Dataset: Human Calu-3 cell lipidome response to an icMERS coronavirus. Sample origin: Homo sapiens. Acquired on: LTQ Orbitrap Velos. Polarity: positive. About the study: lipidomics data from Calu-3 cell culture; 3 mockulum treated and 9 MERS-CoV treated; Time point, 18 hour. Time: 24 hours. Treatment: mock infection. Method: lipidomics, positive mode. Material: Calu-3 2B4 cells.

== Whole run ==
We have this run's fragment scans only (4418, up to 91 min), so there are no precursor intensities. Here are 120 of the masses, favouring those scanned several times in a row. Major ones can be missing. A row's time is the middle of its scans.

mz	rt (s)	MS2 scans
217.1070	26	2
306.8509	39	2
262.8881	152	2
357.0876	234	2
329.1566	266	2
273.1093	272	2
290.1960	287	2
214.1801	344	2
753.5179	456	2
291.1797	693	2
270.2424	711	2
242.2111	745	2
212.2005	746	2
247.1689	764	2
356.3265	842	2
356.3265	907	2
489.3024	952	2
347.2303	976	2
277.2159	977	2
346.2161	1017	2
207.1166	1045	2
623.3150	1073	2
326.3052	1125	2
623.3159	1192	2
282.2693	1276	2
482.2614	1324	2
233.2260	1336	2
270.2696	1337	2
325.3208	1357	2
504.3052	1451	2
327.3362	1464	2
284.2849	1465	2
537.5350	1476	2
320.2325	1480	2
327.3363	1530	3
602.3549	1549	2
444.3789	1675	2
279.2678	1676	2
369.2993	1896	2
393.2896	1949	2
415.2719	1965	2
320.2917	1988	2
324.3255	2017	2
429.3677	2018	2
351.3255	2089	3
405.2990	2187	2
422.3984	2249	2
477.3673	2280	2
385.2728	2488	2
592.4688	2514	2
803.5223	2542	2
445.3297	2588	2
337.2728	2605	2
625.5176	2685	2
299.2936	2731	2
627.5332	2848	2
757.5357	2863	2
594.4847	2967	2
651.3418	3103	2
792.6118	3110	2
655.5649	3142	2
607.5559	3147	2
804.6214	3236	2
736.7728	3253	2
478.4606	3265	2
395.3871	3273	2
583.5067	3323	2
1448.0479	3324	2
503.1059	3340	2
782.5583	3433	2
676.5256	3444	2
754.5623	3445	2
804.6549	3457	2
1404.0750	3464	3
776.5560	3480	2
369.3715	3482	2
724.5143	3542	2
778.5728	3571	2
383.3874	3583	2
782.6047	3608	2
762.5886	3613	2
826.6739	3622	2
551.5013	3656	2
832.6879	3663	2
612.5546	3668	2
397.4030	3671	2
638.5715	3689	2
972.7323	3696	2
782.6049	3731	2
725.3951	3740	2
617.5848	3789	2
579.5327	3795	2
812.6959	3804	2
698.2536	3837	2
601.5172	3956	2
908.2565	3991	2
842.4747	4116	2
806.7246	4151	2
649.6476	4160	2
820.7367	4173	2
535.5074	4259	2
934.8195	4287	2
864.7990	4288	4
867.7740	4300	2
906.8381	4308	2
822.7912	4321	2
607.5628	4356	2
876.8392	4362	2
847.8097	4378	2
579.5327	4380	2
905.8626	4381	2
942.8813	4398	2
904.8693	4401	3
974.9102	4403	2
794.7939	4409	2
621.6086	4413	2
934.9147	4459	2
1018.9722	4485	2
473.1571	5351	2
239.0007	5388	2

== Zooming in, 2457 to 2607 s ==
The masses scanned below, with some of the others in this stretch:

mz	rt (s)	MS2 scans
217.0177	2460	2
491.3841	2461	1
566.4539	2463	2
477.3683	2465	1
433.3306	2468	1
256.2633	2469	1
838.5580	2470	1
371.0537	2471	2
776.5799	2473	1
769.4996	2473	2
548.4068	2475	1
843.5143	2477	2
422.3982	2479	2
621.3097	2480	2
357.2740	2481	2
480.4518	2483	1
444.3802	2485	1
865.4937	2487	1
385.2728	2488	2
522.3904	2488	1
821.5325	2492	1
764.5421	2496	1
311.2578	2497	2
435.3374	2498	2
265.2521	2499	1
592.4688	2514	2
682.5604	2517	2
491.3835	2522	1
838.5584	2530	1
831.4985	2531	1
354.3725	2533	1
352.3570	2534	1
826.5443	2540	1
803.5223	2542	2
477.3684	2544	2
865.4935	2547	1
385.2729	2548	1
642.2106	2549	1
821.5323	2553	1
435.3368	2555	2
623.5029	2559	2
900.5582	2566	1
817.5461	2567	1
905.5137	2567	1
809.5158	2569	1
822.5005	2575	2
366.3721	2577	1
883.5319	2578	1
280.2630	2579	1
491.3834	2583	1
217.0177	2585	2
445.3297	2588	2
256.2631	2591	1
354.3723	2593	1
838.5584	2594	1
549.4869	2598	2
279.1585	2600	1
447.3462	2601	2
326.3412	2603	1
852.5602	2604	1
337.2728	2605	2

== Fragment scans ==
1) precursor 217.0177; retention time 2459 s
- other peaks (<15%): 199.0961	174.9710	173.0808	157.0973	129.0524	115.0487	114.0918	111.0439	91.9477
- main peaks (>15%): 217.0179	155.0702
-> By mass alone: 111.0439 C6H7O2+.

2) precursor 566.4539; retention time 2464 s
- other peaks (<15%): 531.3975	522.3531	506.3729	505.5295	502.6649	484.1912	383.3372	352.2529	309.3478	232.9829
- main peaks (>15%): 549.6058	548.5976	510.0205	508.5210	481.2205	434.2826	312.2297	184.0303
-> Ion formula C30H65NO6P+; adduct and structure open. A better scan would help confirm this. Some main peaks are unassigned, so the spectrum may be mixed.

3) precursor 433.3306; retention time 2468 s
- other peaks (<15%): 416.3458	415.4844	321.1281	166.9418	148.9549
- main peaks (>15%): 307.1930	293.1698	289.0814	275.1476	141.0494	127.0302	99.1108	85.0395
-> Tentative composition C27H45O4+. A better scan would help confirm this. Some main peaks are unassigned, so the spectrum may be mixed.

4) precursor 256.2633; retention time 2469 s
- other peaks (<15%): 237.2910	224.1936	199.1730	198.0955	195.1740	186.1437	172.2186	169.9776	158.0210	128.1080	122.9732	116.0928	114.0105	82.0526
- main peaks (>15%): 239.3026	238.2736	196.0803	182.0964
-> Tentative composition C16H34NO+. A better scan would help confirm this. Some main peaks are unassigned, so the spectrum may be mixed.

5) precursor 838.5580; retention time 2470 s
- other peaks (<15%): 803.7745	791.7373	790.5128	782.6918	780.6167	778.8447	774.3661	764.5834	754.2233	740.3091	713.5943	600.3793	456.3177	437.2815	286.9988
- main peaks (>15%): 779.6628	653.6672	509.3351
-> Tentative composition C46H81NO10P+. Some main peaks are unassigned, so the spectrum may be mixed.

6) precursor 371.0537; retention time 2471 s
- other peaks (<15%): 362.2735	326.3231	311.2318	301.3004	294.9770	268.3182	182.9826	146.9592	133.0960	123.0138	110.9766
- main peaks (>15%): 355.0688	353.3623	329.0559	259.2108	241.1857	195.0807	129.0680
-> Reads as metal adduct ion. A better scan would help confirm this.

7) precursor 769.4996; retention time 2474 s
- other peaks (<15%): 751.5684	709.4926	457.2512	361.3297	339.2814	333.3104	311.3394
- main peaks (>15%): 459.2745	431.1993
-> Tentative composition C40H75NaO10P+. Another ion of the same compound would help confirm this.

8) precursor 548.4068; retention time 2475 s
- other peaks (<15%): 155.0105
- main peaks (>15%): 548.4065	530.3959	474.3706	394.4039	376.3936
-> Tentatively the lipid LPE O-24:2 (C29H58NO6P, [M+H]+). A better scan would help confirm this.
Peak formulas, by exact mass:
548.4065 precursor
530.3959 C29H57NO5P+ loss of H2O
474.3706 C26H53NO4P+ loss of C3H6O2
394.4039 C26H52NO+
376.3936 C26H50N+
155.0105 C3H8O5P+

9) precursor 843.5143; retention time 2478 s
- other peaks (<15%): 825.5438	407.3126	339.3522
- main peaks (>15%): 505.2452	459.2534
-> Tentative composition C46H77NaO10P+. A better scan would help confirm this.

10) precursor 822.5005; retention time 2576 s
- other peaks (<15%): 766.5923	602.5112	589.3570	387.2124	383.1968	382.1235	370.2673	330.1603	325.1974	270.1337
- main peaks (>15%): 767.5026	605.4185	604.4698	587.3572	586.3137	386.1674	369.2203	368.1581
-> Ion C48H69N3NaO7+, likely [M+Na]+ of C48H69N3O7; structure open. A better scan would help confirm this.
Structure candidates for C48H69N3O7 [M+Na]+, most likely first:
CC(C)(C)c1cc(Cn2c(=O)n(Cc3cc(C(C)(C)C)c(O)c(C(C)(C)C)c3)c(=O)n(Cc3cc(C(C)(C)C)c(O)c(C(C)(C)CO)c3)c2=O)cc(C(C)(C)C)c1O (in silico) (5%)
CC(C)(C)c1cc(Cn2c(=O)n(Cc3cc(C(C)(C)C)c(O)c(C(C)(C)C)c3)c(=O)n(C(O)c3cc(C(C)(C)C)c(O)c(C(C)(C)C)c3)c2=O)cc(C(C)(C)C)c1O (in silico) (3%)
CC(C)(C)c1cc(Cn2c(=O)n(Cc3cc(C(C)(C)C)c(O)c(C(C)(C)C)c3)c(=O)n(Cc3cc(C(C)(C)C)c(O)c(C(C)(C)C)c3O)c2=O)cc(C(C)(C)C)c1O (in silico) (3%)
something else (89%)
Peak formulas, by exact mass:
386.1674 C18H25N3NaO5+
382.1235 C28H16NO+
370.2673 C17H37N3NaO4+
369.2203 C27H29O+
368.1581 C18H23N3NaO4+
330.1603 C21H20N3O+
270.1337 C13H20NO5+

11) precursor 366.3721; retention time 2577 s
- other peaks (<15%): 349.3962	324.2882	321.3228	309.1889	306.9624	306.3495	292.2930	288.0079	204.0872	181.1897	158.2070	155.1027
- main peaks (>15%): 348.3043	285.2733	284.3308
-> Tentative composition C24H48NO+.
Peak formulas, by exact mass:
284.3308 C19H42N+ loss of C5H6O

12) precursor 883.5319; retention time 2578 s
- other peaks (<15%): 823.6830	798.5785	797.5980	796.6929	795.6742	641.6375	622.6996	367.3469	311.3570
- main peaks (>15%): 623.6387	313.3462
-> Tentative composition C47H80O13P+. A better scan would help confirm this. Some main peaks are unassigned, so the spectrum may be mixed.

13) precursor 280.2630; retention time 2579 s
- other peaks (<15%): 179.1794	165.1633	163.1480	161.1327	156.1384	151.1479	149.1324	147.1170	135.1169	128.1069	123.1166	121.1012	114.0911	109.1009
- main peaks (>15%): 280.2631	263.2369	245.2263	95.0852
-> Ion C18H34NO+, likely [M+H]+ of C18H33NO; structure open. Class: Fatty Acyls.
Peak formulas, by exact mass:
280.2631 precursor
263.2369 C18H31O+ loss of NH3
245.2263 C18H29+ loss of H2O + NH3
179.1794 C13H23+
165.1633 C12H21+
163.1480 C12H19+
156.1384 C9H18NO+
151.1479 C11H19+
149.1324 C11H17+
147.1170 C11H15+
135.1169 C10H15+
128.1069 C7H14NO+
123.1166 C9H15+
121.1012 C9H13+
114.0911 C6H12NO+
109.1009 C8H13+
95.0852 C7H11+

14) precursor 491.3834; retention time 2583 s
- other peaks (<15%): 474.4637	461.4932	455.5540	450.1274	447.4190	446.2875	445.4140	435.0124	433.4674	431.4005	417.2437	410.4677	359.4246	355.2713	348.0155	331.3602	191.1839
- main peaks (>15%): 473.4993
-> Tentative composition C29H51N2O4+. A better scan would help confirm this. Some main peaks are unassigned, so the spectrum may be mixed.

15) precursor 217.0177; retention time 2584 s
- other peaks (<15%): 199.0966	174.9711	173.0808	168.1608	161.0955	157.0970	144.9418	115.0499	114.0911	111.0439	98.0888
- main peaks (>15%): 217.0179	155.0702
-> By mass alone: 111.0439 C6H7O2+.

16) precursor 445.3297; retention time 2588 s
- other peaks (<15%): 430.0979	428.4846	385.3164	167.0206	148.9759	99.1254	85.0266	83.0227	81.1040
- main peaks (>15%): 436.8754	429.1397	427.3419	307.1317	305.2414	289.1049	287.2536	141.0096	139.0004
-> Tentative composition C28H45O4+. A better scan would help confirm this. Some main peaks are unassigned, so the spectrum may be mixed.

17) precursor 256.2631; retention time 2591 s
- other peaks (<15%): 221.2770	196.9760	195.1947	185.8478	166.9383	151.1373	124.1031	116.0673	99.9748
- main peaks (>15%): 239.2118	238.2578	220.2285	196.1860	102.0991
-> Tentative composition C16H34NO+. Some main peaks are unassigned, so the spectrum may be mixed.

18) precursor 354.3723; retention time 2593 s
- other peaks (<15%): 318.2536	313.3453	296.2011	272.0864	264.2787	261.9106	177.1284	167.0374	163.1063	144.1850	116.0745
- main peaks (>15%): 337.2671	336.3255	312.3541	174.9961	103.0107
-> Tentative composition C23H48NO+. A better scan would help confirm this. Some main peaks are unassigned, so the spectrum may be mixed.

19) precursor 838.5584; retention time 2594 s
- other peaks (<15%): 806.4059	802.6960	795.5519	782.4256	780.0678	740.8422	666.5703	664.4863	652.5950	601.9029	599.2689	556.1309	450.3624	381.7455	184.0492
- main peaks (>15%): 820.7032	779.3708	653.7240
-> Tentative composition C46H81NO10P+. A better scan would help confirm this. Some main peaks are unassigned, so the spectrum may be mixed.

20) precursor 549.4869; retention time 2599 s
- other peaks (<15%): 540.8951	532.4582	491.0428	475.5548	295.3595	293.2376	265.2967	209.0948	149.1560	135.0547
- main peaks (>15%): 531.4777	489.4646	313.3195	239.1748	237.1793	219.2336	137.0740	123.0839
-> Tentative composition C35H65O4+. Some main peaks are unassigned, so the spectrum may be mixed.

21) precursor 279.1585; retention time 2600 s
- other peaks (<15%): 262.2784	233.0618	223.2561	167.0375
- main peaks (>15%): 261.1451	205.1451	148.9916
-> Ion formula C16H23O4+; adduct and structure open. A better scan would help confirm this.

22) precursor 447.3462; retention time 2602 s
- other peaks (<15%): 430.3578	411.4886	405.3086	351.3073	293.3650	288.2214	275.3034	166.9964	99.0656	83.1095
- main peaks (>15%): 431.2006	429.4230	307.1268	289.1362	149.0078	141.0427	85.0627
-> Tentative composition C28H47O4+. A better scan would help confirm this. Some main peaks are unassigned, so the spectrum may be mixed.

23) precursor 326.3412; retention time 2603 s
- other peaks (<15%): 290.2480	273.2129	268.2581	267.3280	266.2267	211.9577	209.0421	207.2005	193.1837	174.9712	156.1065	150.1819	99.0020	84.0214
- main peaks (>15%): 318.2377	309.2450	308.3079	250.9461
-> Tentative composition C21H44NO+. Some main peaks are unassigned, so the spectrum may be mixed.

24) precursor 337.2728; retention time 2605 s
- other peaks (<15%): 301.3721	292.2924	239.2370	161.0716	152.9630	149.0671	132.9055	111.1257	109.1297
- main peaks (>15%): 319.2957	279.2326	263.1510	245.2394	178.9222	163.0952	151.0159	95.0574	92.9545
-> Tentative composition C21H37O3+. Some main peaks are unassigned, so the spectrum may be mixed.

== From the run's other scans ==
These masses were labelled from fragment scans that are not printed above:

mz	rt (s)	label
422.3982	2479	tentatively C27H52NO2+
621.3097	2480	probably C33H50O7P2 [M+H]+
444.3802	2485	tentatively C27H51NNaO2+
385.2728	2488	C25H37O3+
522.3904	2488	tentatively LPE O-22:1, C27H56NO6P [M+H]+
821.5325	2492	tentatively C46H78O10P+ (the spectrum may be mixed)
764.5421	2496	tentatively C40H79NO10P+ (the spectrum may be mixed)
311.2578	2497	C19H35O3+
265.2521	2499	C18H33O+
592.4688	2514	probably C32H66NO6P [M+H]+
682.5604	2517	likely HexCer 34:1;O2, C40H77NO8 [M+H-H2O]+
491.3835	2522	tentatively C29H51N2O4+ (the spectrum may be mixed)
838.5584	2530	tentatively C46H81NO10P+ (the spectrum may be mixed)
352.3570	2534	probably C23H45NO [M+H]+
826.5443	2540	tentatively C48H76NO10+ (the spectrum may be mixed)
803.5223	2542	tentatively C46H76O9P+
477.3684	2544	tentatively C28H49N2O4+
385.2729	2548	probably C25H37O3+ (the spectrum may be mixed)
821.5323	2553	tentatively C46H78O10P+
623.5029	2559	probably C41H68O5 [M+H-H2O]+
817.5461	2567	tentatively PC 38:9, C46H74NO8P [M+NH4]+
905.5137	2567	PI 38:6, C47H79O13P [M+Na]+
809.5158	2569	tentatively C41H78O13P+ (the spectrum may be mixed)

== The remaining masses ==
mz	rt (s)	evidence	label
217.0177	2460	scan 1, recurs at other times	unlabelled (perhaps background, or a peak's tail)
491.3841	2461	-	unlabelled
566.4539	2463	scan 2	probably C30H65NO6P+ (the spectrum may be mixed)
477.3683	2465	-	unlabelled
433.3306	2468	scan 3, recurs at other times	tentatively C27H45O4+ (the spectrum may be mixed) (perhaps background, or a peak's tail)
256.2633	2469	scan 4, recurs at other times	tentatively C16H34NO+ (the spectrum may be mixed) (perhaps background, or a peak's tail)
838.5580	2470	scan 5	tentatively C46H81NO10P+ (the spectrum may be mixed)
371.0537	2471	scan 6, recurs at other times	probably a metal adduct ion (perhaps background, or a peak's tail)
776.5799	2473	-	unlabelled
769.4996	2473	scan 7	tentatively C40H75NaO10P+
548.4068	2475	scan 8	tentatively LPE O-24:2, C29H58NO6P [M+H]+
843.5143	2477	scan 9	tentatively C46H77NaO10P+
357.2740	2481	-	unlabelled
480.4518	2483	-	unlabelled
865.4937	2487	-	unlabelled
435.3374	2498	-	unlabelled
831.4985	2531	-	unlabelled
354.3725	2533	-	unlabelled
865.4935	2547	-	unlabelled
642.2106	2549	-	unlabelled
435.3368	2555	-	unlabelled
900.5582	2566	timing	probably [M+NH4]+ of the molecule that gives 905.5137 (PI 38:6)
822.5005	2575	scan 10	probably C48H69N3O7 [M+Na]+
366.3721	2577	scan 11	tentatively C24H48NO+
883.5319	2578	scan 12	tentatively C47H80O13P+ (the spectrum may be mixed)
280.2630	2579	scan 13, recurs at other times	probably C18H33NO [M+H]+ (perhaps background, or a peak's tail)
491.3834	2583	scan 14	tentatively C29H51N2O4+ (the spectrum may be mixed)
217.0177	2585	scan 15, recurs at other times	unlabelled (perhaps background, or a peak's tail)
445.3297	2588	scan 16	tentatively C28H45O4+ (the spectrum may be mixed)
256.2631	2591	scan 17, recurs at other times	tentatively C16H34NO+ (the spectrum may be mixed) (perhaps background, or a peak's tail)
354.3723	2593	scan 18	tentatively C23H48NO+ (the spectrum may be mixed)
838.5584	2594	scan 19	tentatively C46H81NO10P+ (the spectrum may be mixed)
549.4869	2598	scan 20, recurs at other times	tentatively C35H65O4+ (the spectrum may be mixed) (perhaps background, or a peak's tail)
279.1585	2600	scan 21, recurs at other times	probably C16H23O4+ (perhaps background, or a peak's tail)
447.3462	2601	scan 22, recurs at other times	tentatively C28H47O4+ (the spectrum may be mixed) (perhaps background, or a peak's tail)
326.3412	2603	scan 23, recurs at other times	tentatively C21H44NO+ (the spectrum may be mixed) (perhaps background, or a peak's tail)
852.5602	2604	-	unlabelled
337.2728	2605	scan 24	tentatively C21H37O3+ (the spectrum may be mixed)

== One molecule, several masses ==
- At 2567 s, 2 masses probably come from one molecule, PI 38:6 (C47H79O13P): 905.5137 [M+Na]+ and 900.5582 [M+NH4]+.